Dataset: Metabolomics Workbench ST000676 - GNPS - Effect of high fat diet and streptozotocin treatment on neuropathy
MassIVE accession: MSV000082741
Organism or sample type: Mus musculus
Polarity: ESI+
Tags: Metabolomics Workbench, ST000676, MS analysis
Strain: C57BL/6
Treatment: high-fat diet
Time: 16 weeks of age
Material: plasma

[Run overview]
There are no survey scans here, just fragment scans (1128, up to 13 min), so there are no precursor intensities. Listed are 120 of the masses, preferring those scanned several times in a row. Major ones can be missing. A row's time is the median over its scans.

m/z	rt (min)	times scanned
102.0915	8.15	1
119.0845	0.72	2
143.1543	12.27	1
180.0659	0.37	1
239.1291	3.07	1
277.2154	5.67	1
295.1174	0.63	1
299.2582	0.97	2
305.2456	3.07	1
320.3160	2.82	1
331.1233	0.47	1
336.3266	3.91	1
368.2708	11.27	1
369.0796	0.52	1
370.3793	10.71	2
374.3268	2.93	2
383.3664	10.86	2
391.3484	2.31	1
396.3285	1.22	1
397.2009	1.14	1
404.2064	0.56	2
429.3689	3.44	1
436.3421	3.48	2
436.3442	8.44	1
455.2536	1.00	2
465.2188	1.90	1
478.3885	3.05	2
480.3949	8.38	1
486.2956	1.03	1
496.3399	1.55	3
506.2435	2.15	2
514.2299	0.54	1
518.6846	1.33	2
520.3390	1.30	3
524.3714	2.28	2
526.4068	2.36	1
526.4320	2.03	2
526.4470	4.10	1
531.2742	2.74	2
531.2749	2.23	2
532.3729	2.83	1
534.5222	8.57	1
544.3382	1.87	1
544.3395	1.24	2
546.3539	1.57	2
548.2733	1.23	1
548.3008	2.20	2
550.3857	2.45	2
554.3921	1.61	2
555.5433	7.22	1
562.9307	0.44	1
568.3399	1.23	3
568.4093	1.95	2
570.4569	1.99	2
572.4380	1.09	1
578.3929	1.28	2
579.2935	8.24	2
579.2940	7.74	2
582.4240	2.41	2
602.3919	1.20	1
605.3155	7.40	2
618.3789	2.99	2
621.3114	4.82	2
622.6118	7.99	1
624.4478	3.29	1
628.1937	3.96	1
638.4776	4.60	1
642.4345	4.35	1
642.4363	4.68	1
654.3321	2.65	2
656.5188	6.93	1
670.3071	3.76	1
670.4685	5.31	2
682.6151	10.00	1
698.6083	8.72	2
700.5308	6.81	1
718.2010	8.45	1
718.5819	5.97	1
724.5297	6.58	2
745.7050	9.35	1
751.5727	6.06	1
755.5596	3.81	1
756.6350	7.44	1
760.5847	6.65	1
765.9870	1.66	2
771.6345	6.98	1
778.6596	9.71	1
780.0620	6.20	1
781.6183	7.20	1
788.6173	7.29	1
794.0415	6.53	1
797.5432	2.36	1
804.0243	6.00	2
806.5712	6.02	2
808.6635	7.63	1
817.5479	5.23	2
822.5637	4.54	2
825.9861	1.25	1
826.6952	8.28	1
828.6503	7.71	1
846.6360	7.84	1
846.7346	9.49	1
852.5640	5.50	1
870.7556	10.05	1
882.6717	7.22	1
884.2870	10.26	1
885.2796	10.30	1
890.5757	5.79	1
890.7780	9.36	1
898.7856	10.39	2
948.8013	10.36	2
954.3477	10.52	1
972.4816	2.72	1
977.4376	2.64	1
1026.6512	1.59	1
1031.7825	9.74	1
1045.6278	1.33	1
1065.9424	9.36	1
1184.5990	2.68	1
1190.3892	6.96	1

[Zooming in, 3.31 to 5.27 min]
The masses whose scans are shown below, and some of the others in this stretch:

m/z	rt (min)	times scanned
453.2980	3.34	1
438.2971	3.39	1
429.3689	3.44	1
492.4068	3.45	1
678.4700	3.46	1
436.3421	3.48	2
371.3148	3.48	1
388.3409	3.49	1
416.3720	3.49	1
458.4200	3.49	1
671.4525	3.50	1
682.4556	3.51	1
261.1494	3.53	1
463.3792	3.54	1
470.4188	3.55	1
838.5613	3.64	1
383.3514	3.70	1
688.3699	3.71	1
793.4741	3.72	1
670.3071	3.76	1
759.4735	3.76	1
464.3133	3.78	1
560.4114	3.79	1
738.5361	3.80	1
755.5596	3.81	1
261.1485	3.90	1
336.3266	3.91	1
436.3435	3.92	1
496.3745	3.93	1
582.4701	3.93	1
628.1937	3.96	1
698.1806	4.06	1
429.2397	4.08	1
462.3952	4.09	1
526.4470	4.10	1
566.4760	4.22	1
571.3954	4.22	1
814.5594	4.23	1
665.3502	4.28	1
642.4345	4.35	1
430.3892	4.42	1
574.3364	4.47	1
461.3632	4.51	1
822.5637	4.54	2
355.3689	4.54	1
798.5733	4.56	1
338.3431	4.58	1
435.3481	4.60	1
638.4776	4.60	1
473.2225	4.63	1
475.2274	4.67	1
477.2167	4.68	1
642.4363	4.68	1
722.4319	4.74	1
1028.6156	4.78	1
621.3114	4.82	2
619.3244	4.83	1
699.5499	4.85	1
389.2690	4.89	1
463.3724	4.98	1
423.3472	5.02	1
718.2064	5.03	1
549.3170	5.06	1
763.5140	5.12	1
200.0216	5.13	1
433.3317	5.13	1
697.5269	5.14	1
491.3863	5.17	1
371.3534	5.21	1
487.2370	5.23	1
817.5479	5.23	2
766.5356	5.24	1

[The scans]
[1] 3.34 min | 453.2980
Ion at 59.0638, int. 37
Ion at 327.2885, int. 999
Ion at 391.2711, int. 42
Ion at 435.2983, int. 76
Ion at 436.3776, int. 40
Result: Likely formula C22H45O7P ([M+H]+, ion C22H46O7P+). A better scan would help confirm this. Estimated probability 0.70.

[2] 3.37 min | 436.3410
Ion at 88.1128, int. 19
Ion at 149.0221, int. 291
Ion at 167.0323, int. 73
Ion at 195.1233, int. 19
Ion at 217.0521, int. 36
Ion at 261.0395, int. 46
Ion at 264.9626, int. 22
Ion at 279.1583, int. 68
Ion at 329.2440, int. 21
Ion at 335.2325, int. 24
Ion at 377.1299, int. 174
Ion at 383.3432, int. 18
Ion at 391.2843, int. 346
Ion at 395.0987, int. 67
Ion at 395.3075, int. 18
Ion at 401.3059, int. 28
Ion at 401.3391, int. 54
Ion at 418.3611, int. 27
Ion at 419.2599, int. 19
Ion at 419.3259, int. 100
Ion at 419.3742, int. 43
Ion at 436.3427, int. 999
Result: Likely formula C26H42O4 ([M+NH4]+, ion C26H46NO4+). Estimated probability 0.85. Likely class: Benzene and substituted derivatives. A better scan would help confirm this.

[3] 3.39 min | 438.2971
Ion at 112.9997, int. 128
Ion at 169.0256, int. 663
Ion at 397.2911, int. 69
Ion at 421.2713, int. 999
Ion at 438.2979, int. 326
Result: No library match. Formula candidates: C21H45NO6P+, score 0.72; C26H41NNaO3+, score 0.12. Assuming C21H45NO6P+: fragment formulas: 421.2713 C21H42O6P+, 169.0256 C4H10O5P+. Precursor loses NH3 to 421.2713.

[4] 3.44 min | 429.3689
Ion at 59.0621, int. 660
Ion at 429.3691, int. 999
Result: Composition C24H49N2O4+; not identified further. This ion alone may not settle the call.

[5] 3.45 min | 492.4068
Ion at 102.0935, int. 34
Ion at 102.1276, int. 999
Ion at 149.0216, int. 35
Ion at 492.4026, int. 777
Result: Best ion formula, uncertain: C30H54NO4+. A better scan would help confirm this. Estimated probability 0.68.

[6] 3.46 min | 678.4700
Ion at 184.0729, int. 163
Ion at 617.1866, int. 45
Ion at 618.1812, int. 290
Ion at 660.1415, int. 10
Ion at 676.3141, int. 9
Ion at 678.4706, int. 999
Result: Best ion formula, uncertain: C35H69NO9P+.

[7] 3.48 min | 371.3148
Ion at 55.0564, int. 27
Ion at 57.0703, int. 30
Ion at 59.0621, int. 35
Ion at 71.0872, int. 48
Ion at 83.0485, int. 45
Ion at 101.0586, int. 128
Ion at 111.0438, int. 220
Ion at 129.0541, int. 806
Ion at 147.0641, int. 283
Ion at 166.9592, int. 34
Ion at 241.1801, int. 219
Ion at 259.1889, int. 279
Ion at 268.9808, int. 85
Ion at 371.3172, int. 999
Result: Fragment formulas: 147.0641 C6H11O4+, 129.0541 C6H9O3+. [M+H]+ of Di(2-ethylhexyl) adipate (C22H42O4); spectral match. C(CC)CC(CC)COC(=O)CCCCC(=O)OCC(CC)CCCC. (Lipids and lipid-like molecules / Fatty Acyls)

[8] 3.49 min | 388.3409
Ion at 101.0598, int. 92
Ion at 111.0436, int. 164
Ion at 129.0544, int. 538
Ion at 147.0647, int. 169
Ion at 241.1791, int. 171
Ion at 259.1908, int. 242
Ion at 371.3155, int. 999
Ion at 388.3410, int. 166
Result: Elutes with scan 7, and together they fit one molecule, C22H42O4, as [M+H]+ there and [M+NH4]+ here. Assigned ions: 371.3155 C22H43O4+, 129.0544 C6H9O3+. Likely Di(2-ethylhexyl) adipate, CCCCC(CC)COC(=O)CCCCC(=O)OCC(CC)CCCC (C22H42O4, [M+NH4]+). Estimated probability 0.85. Likely class: Fatty Acyls.
Chance of each structure for C22H42O4 [M+NH4]+: Di(2-ethylhexyl) adipate, CCCCC(CC)COC(=O)CCCCC(=O)OCC(CC)CCCC: 0.85; Dioctyl adipate, CCCCCCCCOC(=O)CCCCC(=O)OCCCCCCCC: 0.07; not listed: 0.08

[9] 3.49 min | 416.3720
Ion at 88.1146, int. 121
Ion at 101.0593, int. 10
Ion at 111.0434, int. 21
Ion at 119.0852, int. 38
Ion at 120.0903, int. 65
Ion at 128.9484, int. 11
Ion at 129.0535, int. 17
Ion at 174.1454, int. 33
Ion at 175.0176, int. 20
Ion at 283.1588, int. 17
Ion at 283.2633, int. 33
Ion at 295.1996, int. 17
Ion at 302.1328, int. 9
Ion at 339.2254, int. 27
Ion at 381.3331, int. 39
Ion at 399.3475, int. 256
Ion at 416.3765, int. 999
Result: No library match. Formula: undetermined. Precursor loses H2O + NH3 to 381.3331. Fragments with one fitting formula: 119.0852 C9H11+.

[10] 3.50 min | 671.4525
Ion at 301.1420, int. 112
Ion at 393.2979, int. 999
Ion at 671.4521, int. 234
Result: Best ion formula, uncertain: C38H64NaO8+. Estimated probability 0.69.

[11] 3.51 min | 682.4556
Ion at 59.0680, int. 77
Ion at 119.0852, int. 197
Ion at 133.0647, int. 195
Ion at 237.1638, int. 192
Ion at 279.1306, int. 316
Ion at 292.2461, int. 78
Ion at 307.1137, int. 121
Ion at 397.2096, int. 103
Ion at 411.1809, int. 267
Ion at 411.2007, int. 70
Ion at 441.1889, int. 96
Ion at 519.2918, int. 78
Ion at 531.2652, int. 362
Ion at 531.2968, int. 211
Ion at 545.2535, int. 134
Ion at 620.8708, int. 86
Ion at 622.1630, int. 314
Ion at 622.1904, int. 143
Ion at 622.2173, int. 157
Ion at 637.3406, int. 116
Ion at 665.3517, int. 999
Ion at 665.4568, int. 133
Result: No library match. Formula: undetermined. Fragments with one fitting formula: 119.0852 C9H11+.

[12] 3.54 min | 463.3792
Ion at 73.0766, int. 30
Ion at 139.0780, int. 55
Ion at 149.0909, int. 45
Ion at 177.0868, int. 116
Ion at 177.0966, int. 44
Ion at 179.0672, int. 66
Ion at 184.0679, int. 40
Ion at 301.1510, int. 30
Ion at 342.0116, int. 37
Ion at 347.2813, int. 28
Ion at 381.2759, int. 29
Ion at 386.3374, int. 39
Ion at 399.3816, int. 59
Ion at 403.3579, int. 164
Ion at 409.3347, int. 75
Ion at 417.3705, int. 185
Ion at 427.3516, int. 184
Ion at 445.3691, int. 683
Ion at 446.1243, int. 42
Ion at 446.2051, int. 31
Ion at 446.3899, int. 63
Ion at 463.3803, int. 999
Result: Best ion formula, uncertain: C29H51O4+. A better scan would help confirm this. Estimated probability 0.72.
Chance of each structure for C29H50O4 [M+H]+: CC(=O)C12OC(C)(CCCC(C)CCCC(C)CCCC(C)C)CCC1(O)C(=O)C(C)=C2C: 0.08; Alpha-Tocospiro A, CC(=O)C1(O)C(C)=C(C)C(=O)C12CCC(C)(CCCC(C)CCCC(C)CCCC(C)C)O2: 0.05; CC1=C(C)C(=O)C2(CCC(C)(O)CCCC(C)CCCC(C)CCCC(C)C)OC2(C)C1=O: 0.03; not listed: 0.84

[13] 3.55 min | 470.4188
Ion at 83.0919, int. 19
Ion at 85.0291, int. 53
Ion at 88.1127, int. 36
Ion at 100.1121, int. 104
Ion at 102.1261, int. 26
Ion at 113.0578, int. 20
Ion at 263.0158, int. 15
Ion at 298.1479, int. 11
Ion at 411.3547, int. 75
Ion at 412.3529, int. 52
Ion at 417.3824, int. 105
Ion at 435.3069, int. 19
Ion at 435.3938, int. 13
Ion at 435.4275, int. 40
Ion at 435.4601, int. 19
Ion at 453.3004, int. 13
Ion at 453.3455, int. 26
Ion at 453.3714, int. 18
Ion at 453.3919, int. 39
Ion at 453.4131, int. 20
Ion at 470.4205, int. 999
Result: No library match. Formula: undetermined. Precursor loses NH3 to 453.3919. Fragments with one fitting formula: 100.1121 C6H14N+, 88.1127 C5H14N+, 85.0291 C4H5O2+.

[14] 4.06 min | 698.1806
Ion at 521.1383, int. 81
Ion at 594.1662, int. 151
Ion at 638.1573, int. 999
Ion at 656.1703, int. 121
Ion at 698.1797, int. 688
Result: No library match. Formula: undetermined. Precursor loses C2H2O to 656.1703, C2H4O2 to 638.1573.

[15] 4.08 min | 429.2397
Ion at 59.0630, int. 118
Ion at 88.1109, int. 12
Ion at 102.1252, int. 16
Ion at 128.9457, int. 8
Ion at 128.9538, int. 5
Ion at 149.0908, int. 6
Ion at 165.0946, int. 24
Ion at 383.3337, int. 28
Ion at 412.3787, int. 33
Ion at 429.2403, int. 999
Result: Best ion formula, uncertain: C24H38KO4+. This ion alone may not settle the call.

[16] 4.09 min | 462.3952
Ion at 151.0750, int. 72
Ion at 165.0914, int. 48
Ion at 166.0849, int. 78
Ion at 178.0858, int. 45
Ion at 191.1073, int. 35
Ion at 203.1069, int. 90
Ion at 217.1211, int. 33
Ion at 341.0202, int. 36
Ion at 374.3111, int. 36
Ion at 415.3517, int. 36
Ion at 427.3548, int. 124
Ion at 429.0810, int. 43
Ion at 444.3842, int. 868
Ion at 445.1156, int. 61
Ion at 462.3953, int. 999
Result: Peaks explained: 444.3842 C29H50NO2+, 427.3548 C29H47O2+, 203.1069 C13H15O2+, 151.0750 C9H11O2+. Best ion formula, uncertain: C29H52NO3+. Estimated probability 0.67.

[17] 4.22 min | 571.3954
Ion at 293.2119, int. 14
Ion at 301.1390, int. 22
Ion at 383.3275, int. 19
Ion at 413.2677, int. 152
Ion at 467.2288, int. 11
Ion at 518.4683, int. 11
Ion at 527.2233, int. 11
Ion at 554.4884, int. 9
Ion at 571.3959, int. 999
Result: Peaks explained: 413.2677 C24H38NaO4+, 383.3275 C25H44NaO+, 301.1390 C16H22NaO4+. Best ion formula, uncertain: C33H56NaO6+. Estimated probability 0.59.
Chance of each structure for C33H56O6 [M+Na]+: CCCCCCCCC(=O)OC1CCC2(C)C(C1)CC(O)C1C2CC(O)C2(C)C(C(C)CCC(=O)O)CCC12: 0.41; not listed: 0.59

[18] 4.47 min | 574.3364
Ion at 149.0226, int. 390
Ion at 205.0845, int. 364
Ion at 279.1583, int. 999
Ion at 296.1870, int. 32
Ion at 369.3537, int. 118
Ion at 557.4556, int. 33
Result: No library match. Formula candidates: C32H48NO8+, score 0.36.

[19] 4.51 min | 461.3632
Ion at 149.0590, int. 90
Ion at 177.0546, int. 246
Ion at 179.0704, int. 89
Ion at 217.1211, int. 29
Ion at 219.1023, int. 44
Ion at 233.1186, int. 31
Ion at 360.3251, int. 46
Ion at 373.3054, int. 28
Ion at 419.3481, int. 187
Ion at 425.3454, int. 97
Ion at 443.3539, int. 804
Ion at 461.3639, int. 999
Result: Fragments: 443.3539 C29H47O3+, 177.0546 C10H9O3+, 149.0590 C9H9O2+. Composition C29H49O4+; not identified further. Estimated probability 0.99. Likely class: Prenol lipids.

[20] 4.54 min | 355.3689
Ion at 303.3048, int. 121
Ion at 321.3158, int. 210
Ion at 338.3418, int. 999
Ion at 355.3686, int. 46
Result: Best ion formula, uncertain: C22H47N2O+. Estimated probability 0.81.

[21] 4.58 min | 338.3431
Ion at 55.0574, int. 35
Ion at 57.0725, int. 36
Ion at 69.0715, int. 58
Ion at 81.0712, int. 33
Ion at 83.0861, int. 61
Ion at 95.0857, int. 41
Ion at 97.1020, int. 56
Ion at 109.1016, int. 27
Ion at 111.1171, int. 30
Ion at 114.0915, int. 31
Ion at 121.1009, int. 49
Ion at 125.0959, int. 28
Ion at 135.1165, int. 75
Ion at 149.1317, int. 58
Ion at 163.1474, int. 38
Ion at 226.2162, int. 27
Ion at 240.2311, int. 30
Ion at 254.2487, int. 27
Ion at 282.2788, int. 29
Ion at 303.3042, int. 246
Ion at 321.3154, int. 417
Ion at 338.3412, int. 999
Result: The precursor loses H3N (ammonia) to 321.3154. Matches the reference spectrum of FA 22:1 amide: C22H43NO, ion [M+H]+. (fatty acid amide)

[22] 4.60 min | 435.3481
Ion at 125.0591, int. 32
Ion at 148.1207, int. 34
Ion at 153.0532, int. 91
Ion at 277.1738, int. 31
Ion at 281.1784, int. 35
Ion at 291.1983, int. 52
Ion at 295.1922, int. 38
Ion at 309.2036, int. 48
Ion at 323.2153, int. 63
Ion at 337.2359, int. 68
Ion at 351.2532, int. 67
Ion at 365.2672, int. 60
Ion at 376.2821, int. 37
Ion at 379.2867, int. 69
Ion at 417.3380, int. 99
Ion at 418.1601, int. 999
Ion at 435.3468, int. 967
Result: Best ion formula, uncertain: C27H47O4+. A better scan would help confirm this.

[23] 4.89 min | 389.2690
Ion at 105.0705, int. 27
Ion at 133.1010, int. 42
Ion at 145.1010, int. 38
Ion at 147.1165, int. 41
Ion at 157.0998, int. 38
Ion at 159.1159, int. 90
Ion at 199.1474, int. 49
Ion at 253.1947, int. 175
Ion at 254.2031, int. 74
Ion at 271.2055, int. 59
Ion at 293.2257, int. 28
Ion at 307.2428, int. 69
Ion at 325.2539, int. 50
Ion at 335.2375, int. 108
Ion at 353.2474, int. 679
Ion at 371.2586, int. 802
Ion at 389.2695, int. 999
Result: Fragment formulas: 371.2586 C24H35O3+, 353.2474 C24H33O2+, 253.1947 C19H25+. Composition C24H37O4+; not identified further. Estimated probability 1.00. Likely class: Steroids and steroid derivatives.

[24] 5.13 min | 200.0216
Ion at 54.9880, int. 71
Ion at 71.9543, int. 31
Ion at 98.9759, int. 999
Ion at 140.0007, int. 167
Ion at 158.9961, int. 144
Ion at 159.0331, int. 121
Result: Likely calcium adduct ion: CaC6H10NO4+. Estimated probability 0.80.

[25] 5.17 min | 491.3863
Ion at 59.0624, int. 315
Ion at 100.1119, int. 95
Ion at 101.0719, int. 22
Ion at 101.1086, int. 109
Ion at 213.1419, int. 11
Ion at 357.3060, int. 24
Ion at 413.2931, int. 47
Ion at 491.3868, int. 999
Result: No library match. Formula: undetermined. Fragments with one fitting formula: 101.0719 C4H9N2O+, 100.1119 C6H14N+.

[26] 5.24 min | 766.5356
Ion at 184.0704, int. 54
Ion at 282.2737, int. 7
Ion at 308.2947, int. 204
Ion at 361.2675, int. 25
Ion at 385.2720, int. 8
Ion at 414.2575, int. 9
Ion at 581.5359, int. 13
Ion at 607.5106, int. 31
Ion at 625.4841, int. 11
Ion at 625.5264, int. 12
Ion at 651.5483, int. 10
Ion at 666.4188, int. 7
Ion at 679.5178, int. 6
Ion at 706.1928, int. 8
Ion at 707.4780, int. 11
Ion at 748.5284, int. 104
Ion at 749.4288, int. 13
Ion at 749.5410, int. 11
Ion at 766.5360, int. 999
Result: Assigned product ions: 748.5284 C43H75NO7P+, 651.5483 C40H76O4P+, 308.2947 C20H38NO+. Best ion formula, uncertain: C43H77NO8P+. Estimated probability 0.73.

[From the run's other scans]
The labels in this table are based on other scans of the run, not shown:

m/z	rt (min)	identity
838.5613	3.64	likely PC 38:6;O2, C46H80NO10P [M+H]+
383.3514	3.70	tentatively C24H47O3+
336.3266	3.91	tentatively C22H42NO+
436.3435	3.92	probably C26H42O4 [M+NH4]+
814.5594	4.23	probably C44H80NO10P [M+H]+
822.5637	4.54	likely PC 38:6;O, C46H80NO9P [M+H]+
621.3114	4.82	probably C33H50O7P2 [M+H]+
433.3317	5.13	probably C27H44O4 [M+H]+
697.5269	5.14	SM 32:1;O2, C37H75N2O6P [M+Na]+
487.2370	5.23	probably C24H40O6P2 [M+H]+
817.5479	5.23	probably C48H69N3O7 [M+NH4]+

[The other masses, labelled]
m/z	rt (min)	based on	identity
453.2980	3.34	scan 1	probably C22H45O7P [M+H]+
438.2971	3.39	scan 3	not assigned
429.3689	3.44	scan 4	probably C24H49N2O4+
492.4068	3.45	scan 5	tentatively C30H54NO4+
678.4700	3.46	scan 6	tentatively C35H69NO9P+
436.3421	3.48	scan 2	probably C26H42O4 [M+NH4]+
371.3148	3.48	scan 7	putatively Di(2-ethylhexyl) adipate, C22H42O4 [M+H]+, usually a lab contaminant
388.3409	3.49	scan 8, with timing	probably [M+NH4]+ of the molecule that gives 371.3148 (putatively Di(2-ethylhexyl) adipate), usually a lab contaminant
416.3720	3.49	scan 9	not assigned
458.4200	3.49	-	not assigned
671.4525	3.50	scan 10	tentatively C38H64NaO8+
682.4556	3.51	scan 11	not assigned
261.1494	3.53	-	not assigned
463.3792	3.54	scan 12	tentatively C29H51O4+
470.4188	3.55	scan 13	not assigned
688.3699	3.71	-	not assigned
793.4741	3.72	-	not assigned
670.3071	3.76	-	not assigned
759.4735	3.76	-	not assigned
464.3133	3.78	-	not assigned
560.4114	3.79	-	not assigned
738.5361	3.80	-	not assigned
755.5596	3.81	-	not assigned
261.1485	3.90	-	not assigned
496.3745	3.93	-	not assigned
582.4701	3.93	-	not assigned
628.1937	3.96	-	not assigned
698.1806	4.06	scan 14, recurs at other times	not assigned (perhaps background, or a peak's tail)
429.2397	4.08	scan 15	tentatively C24H38KO4+
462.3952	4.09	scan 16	tentatively C29H52NO3+
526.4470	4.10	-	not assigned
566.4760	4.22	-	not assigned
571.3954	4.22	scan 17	tentatively C33H56NaO6+
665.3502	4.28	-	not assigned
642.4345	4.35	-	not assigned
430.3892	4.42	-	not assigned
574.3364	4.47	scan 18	not assigned
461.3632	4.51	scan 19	C29H49O4+
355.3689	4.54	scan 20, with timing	probably [M+NH4]+ of the molecule that gives 338.3431 (putatively FA 22:1 amide), usually a lab contaminant
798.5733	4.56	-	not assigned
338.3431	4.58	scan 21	putatively FA 22:1 amide, C22H43NO [M+H]+, usually a lab contaminant
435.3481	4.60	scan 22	tentatively C27H47O4+
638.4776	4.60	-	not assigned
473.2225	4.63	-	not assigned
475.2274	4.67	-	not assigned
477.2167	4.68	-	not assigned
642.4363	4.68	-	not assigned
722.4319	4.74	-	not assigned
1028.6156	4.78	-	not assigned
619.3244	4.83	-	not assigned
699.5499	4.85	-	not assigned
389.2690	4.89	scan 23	C24H37O4+
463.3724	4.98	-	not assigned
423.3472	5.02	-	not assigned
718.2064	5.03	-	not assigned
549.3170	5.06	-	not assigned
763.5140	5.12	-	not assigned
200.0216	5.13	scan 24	probably a calcium adduct ion
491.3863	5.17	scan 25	not assigned
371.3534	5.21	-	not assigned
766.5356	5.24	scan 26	tentatively C43H77NO8P+

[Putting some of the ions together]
- At 3.48 min, 2 masses probably come from one molecule, putatively Di(2-ethylhexyl) adipate (C22H42O4), usually a lab contaminant: 371.3148 [M+H]+ and 388.3409 [M+NH4]+.
- At 4.58 min, 2 masses probably come from one molecule, putatively FA 22:1 amide (C22H43NO), usually a lab contaminant: 338.3431 [M+H]+ and 355.3689 [M+NH4]+.